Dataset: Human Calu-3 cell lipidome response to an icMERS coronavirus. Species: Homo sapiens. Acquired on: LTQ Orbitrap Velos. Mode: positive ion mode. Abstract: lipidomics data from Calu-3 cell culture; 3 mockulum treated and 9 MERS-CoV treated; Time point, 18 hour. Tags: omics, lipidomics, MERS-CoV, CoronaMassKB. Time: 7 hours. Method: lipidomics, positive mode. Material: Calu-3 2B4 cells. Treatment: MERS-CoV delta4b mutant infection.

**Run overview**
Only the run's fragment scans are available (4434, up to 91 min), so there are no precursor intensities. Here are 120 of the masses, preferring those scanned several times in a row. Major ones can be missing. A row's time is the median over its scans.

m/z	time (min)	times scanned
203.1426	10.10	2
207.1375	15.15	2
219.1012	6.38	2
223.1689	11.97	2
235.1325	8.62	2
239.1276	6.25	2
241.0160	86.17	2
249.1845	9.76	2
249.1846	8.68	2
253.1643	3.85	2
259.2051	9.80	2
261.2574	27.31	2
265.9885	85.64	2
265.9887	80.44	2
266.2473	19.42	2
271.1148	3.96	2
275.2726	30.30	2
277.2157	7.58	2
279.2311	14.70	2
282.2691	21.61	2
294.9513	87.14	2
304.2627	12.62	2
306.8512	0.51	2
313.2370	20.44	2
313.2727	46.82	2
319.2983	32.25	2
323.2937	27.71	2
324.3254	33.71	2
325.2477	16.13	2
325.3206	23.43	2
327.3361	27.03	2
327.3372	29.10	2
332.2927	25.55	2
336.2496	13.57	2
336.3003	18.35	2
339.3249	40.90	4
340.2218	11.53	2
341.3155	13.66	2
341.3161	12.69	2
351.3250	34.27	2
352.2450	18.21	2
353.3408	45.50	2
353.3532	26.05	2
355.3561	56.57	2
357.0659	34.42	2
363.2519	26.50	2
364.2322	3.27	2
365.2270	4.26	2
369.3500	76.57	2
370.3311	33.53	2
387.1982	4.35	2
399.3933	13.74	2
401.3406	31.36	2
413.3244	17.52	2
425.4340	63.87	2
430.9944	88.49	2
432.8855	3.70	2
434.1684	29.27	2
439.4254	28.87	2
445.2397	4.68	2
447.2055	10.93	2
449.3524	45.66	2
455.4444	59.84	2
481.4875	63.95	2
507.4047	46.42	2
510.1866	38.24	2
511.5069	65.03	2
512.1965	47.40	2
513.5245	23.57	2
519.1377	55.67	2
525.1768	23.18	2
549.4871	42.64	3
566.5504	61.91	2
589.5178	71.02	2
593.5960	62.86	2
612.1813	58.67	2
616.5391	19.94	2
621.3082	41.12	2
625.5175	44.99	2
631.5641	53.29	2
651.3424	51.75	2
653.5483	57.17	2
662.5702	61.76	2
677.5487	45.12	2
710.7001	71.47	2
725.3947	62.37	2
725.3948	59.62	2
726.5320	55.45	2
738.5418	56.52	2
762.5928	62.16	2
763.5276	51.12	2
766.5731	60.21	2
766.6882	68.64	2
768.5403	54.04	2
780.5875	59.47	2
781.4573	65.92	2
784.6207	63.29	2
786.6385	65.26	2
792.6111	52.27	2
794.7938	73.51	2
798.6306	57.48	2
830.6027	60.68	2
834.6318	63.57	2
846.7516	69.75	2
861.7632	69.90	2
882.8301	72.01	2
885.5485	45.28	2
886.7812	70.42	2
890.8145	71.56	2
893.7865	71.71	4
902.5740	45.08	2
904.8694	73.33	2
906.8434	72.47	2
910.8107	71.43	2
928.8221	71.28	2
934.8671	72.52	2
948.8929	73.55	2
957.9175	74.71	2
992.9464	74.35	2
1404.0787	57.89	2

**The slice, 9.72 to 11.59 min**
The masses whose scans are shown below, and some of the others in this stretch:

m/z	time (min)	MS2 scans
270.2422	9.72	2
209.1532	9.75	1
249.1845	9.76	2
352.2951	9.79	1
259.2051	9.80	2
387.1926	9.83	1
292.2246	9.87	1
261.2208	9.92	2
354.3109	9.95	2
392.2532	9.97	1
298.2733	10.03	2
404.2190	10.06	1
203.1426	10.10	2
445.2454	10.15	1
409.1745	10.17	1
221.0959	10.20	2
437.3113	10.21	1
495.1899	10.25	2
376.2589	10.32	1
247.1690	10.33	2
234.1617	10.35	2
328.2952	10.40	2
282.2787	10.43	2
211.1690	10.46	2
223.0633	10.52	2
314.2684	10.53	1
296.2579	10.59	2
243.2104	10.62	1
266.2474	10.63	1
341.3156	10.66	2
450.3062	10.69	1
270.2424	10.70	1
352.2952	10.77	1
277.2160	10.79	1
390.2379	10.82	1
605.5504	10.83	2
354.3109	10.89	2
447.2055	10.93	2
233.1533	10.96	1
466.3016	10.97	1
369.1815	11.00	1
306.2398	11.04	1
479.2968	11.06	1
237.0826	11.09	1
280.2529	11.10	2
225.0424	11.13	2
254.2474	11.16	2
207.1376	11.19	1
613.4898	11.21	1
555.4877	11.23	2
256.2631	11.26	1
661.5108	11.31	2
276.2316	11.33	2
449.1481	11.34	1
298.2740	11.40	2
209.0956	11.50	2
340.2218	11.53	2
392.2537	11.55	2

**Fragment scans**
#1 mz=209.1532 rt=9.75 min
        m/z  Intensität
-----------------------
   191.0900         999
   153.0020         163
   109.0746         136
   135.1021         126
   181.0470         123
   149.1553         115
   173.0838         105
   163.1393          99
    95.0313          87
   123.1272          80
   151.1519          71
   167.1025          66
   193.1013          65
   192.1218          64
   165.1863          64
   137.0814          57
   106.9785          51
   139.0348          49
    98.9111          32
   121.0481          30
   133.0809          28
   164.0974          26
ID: The ion is C13H21O2+. A better scan would help confirm this. Much of the strong signal is not assigned to this ion.

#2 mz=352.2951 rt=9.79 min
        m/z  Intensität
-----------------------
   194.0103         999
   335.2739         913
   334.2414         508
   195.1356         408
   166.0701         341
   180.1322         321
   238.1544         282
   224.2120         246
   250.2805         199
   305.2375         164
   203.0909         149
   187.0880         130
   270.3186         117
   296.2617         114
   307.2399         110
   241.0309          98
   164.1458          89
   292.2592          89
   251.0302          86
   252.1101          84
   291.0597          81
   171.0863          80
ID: Best ion formula, uncertain: C20H38N3O2+.

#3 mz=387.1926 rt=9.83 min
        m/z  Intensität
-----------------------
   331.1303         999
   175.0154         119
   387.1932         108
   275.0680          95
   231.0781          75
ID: Neutral losses: C4H8 to 331.1303. Candidate ion formulas, none certain: C19H32O6P+, score 0.44.

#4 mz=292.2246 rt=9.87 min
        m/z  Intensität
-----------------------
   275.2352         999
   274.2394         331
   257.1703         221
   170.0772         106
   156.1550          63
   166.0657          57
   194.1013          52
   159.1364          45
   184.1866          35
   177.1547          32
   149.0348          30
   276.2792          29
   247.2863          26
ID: Best ion formula, uncertain: C16H31NNaO2+. This ion alone may not settle the call.

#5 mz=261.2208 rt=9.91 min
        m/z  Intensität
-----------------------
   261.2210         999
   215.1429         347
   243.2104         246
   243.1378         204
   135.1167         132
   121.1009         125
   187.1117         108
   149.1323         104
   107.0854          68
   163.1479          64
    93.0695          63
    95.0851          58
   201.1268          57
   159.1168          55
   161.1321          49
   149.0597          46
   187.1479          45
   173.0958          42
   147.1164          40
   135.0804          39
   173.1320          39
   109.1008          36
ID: The ion is C18H29O+. (p = 0.96).
Peaks: 93.0695 C7H9+ | 95.0851 C7H11+ | 107.0854 C8H11+ | 109.1008 C8H13+ | 121.1009 C9H13+ | 135.0804 C9H11O+ | 135.1167 C10H15+ | 147.1164 C11H15+ | 149.1323 C11H17+ | 159.1168 C12H15+ | 161.1321 C12H17+ | 163.1479 C12H19+ (C6H10O lost) | 173.1320 C13H17+ (C5H12O lost) | 187.1479 C14H19+ (C4H10O lost) | 243.2104 C18H27+ (H2O lost) | 261.2210 precursor

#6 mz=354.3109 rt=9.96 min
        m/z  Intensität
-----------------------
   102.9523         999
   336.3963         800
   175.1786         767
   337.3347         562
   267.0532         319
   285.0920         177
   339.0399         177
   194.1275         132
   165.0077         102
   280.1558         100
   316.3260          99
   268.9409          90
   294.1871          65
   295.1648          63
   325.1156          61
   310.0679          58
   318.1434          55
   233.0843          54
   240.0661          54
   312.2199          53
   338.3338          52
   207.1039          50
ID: Reads as siloxane background ion. A better scan would help confirm this. (p = 0.93)

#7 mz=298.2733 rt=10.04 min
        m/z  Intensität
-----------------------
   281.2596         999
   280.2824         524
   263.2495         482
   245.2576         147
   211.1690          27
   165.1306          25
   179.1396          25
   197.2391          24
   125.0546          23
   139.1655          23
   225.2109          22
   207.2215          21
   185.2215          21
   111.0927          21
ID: The ion is C18H36NO2+. A better scan would help confirm this. Much of the strong signal is not assigned to this ion.

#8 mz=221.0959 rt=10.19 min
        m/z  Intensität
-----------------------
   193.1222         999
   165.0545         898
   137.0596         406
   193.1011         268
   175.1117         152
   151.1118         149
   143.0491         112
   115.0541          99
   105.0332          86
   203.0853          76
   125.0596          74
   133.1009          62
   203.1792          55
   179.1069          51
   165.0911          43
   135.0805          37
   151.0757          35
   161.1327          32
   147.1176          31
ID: The ion is C16H13O+. A better scan would help confirm this.

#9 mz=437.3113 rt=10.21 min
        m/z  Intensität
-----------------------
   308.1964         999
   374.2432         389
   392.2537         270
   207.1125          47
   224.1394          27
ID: Neutral losses: C2H7N to 392.2537. Candidate ion formulas, none certain: C23H41N4O4+, score 0.68. If right, neutral C23H40N4O4, [M+H]+. Assuming C23H41N4O4+: fragment formulas: 392.2537 C21H34N3O4+, 374.2432 C21H32N3O3+, 308.1964 C16H26N3O3+, 207.1125 C11H15N2O2+.

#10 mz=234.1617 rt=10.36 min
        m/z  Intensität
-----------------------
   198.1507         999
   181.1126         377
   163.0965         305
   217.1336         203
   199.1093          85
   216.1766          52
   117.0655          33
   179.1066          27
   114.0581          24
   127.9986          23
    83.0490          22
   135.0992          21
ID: Best ion formula, uncertain: C12H25ClNO+. A better scan would help confirm this. Much of the strong signal is not assigned to this ion.

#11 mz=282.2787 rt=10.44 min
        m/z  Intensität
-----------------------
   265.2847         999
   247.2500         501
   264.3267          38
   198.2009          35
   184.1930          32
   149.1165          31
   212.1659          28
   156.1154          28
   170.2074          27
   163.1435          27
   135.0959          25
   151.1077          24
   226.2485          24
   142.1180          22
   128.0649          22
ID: Best ion formula, uncertain: C18H36NO+. A better scan would help confirm this. Much of the strong signal is not assigned to this ion.

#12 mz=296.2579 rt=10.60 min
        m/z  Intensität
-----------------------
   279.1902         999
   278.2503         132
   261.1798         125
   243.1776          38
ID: The ion is C18H34NO2+. A better scan would help confirm this. Much of the strong signal is not assigned to this ion.

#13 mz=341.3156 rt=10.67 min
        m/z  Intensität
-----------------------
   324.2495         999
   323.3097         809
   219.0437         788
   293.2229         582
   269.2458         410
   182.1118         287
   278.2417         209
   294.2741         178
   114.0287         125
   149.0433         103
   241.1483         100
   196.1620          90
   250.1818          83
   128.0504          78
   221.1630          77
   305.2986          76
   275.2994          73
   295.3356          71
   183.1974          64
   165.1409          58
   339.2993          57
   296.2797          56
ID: Best ion formula, uncertain: C20H41N2O2+. A better scan would help confirm this. Much of the strong signal is not assigned to this ion.

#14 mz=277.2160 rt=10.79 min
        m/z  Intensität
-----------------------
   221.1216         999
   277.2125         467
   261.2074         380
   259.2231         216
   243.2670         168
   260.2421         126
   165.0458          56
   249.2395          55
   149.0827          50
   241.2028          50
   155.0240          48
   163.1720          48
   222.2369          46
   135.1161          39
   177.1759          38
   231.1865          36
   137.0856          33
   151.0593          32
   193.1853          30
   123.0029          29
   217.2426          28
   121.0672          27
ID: Best ion formula, uncertain: C18H29O2+. A better scan would help confirm this. Much of the strong signal is not assigned to this ion.

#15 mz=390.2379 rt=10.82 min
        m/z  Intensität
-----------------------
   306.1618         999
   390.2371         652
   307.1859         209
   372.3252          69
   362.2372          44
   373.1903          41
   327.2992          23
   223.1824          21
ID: The ion is C21H32N3O4+. A better scan would help confirm this.

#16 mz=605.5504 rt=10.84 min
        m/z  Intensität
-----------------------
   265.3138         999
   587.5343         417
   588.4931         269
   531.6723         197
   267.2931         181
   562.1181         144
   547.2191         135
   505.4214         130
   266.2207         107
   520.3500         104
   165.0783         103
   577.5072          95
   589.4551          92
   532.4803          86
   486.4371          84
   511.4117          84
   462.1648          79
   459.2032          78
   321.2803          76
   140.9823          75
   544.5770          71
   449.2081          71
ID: The ion is C39H73O4+. A better scan would help confirm this.

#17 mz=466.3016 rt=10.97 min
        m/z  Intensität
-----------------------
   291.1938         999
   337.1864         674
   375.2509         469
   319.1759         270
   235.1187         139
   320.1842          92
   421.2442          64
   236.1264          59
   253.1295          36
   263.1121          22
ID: Unassigned.

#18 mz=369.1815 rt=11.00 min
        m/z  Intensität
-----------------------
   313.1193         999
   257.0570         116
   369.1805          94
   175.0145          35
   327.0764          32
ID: Best ion formula, uncertain: C21H25N2O4+. A better scan would help confirm this.

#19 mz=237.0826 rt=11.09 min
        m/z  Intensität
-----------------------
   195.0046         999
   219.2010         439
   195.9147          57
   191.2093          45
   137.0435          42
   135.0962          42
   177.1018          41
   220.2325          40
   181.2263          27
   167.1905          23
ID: Reads as inorganic or metal-containing ion. A better scan would help confirm this. (p = 0.91)

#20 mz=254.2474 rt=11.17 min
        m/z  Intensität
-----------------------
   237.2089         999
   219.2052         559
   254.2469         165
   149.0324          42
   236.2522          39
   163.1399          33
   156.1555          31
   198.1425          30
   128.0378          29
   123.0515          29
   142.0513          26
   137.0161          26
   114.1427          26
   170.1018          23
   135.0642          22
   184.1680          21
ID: Best ion formula, uncertain: C16H32NO+. A better scan would help confirm this.

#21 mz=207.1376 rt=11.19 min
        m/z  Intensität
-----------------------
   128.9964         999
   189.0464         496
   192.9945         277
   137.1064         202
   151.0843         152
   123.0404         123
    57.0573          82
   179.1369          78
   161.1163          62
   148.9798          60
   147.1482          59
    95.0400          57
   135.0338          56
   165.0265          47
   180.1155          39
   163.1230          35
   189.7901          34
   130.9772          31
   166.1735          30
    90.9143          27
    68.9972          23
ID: The ion is C13H19O2+. A better scan would help confirm this.

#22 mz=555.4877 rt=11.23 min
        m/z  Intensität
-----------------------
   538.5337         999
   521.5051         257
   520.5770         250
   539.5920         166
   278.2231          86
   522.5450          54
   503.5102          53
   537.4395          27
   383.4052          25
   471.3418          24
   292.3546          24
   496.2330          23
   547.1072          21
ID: Best ion formula, uncertain: C36H63N2O2+. A better scan would help confirm this. Much of the strong signal is not assigned to this ion.

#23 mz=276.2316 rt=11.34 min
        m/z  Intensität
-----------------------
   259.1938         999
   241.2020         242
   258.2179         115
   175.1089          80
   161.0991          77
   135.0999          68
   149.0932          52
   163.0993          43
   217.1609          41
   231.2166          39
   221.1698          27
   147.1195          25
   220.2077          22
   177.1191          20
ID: The ion is C18H30NO+. A better scan would help confirm this.

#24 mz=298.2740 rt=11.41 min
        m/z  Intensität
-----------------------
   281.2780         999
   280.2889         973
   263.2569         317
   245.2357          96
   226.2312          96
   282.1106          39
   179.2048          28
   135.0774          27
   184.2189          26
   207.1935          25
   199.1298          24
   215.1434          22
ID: Best ion formula, uncertain: C18H36NO2+. A better scan would help confirm this. Much of the strong signal is not assigned to this ion.

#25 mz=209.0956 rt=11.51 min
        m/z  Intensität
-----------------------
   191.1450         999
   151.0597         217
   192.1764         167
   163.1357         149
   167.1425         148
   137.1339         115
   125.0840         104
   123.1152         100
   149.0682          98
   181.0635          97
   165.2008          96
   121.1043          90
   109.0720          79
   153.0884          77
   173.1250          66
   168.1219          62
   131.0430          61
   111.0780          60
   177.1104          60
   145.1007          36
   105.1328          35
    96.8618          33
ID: The ion is C15H13O+. A better scan would help confirm this. Much of the strong signal is not assigned to this ion.

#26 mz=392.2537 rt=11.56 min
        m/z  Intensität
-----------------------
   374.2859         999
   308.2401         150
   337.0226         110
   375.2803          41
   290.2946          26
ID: The ion is C21H34N3O4+. A better scan would help confirm this. Much of the strong signal is not assigned to this ion.

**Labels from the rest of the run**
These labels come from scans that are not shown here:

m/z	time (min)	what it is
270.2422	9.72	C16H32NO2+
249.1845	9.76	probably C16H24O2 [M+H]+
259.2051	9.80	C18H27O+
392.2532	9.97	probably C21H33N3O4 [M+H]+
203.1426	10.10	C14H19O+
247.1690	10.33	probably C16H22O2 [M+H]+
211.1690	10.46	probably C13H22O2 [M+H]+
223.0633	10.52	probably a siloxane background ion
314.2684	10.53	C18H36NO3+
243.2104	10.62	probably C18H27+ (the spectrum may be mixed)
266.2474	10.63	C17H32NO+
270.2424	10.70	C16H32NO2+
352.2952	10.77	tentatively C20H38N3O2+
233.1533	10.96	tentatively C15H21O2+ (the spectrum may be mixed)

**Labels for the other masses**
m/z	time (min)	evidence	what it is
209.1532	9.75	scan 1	probably C13H21O2+ (the spectrum may be mixed)
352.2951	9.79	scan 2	tentatively C20H38N3O2+
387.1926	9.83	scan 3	unknown
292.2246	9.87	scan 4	tentatively C16H31NNaO2+
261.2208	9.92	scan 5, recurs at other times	C18H29O+ (perhaps background, or a peak's tail)
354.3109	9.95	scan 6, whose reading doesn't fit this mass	unknown
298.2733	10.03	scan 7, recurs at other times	probably C18H36NO2+ (the spectrum may be mixed) (perhaps background, or a peak's tail)
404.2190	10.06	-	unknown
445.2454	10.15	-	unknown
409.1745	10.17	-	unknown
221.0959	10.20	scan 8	probably C16H13O+
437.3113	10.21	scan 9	unknown
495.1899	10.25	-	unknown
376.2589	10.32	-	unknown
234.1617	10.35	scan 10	tentatively C12H25ClNO+ (the spectrum may be mixed)
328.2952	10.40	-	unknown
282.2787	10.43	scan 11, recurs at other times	tentatively C18H36NO+ (the spectrum may be mixed) (perhaps background, or a peak's tail)
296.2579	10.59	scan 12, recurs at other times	probably C18H34NO2+ (the spectrum may be mixed) (perhaps background, or a peak's tail)
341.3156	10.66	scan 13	tentatively C20H41N2O2+ (the spectrum may be mixed)
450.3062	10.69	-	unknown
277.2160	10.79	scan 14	tentatively C18H29O2+ (the spectrum may be mixed)
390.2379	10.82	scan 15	probably C21H32N3O4+
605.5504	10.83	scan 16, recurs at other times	probably C39H73O4+ (perhaps background, or a peak's tail)
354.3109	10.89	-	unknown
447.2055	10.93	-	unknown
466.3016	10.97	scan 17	unknown
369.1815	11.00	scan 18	tentatively C21H25N2O4+
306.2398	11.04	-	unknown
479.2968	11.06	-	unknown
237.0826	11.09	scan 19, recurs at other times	probably an inorganic or metal-containing ion (perhaps background, or a peak's tail)
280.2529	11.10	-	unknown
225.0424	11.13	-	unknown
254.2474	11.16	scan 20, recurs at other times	tentatively C16H32NO+ (perhaps background, or a peak's tail)
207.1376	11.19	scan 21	probably C13H19O2+
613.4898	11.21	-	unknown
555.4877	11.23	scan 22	tentatively C36H63N2O2+ (the spectrum may be mixed)
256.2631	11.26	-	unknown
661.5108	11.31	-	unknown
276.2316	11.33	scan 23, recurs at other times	probably C18H30NO+ (perhaps background, or a peak's tail)
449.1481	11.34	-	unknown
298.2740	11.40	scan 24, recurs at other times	tentatively C18H36NO2+ (the spectrum may be mixed) (perhaps background, or a peak's tail)
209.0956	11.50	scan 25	probably C15H13O+ (the spectrum may be mixed)
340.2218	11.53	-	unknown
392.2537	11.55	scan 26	probably C21H34N3O4+ (the spectrum may be mixed)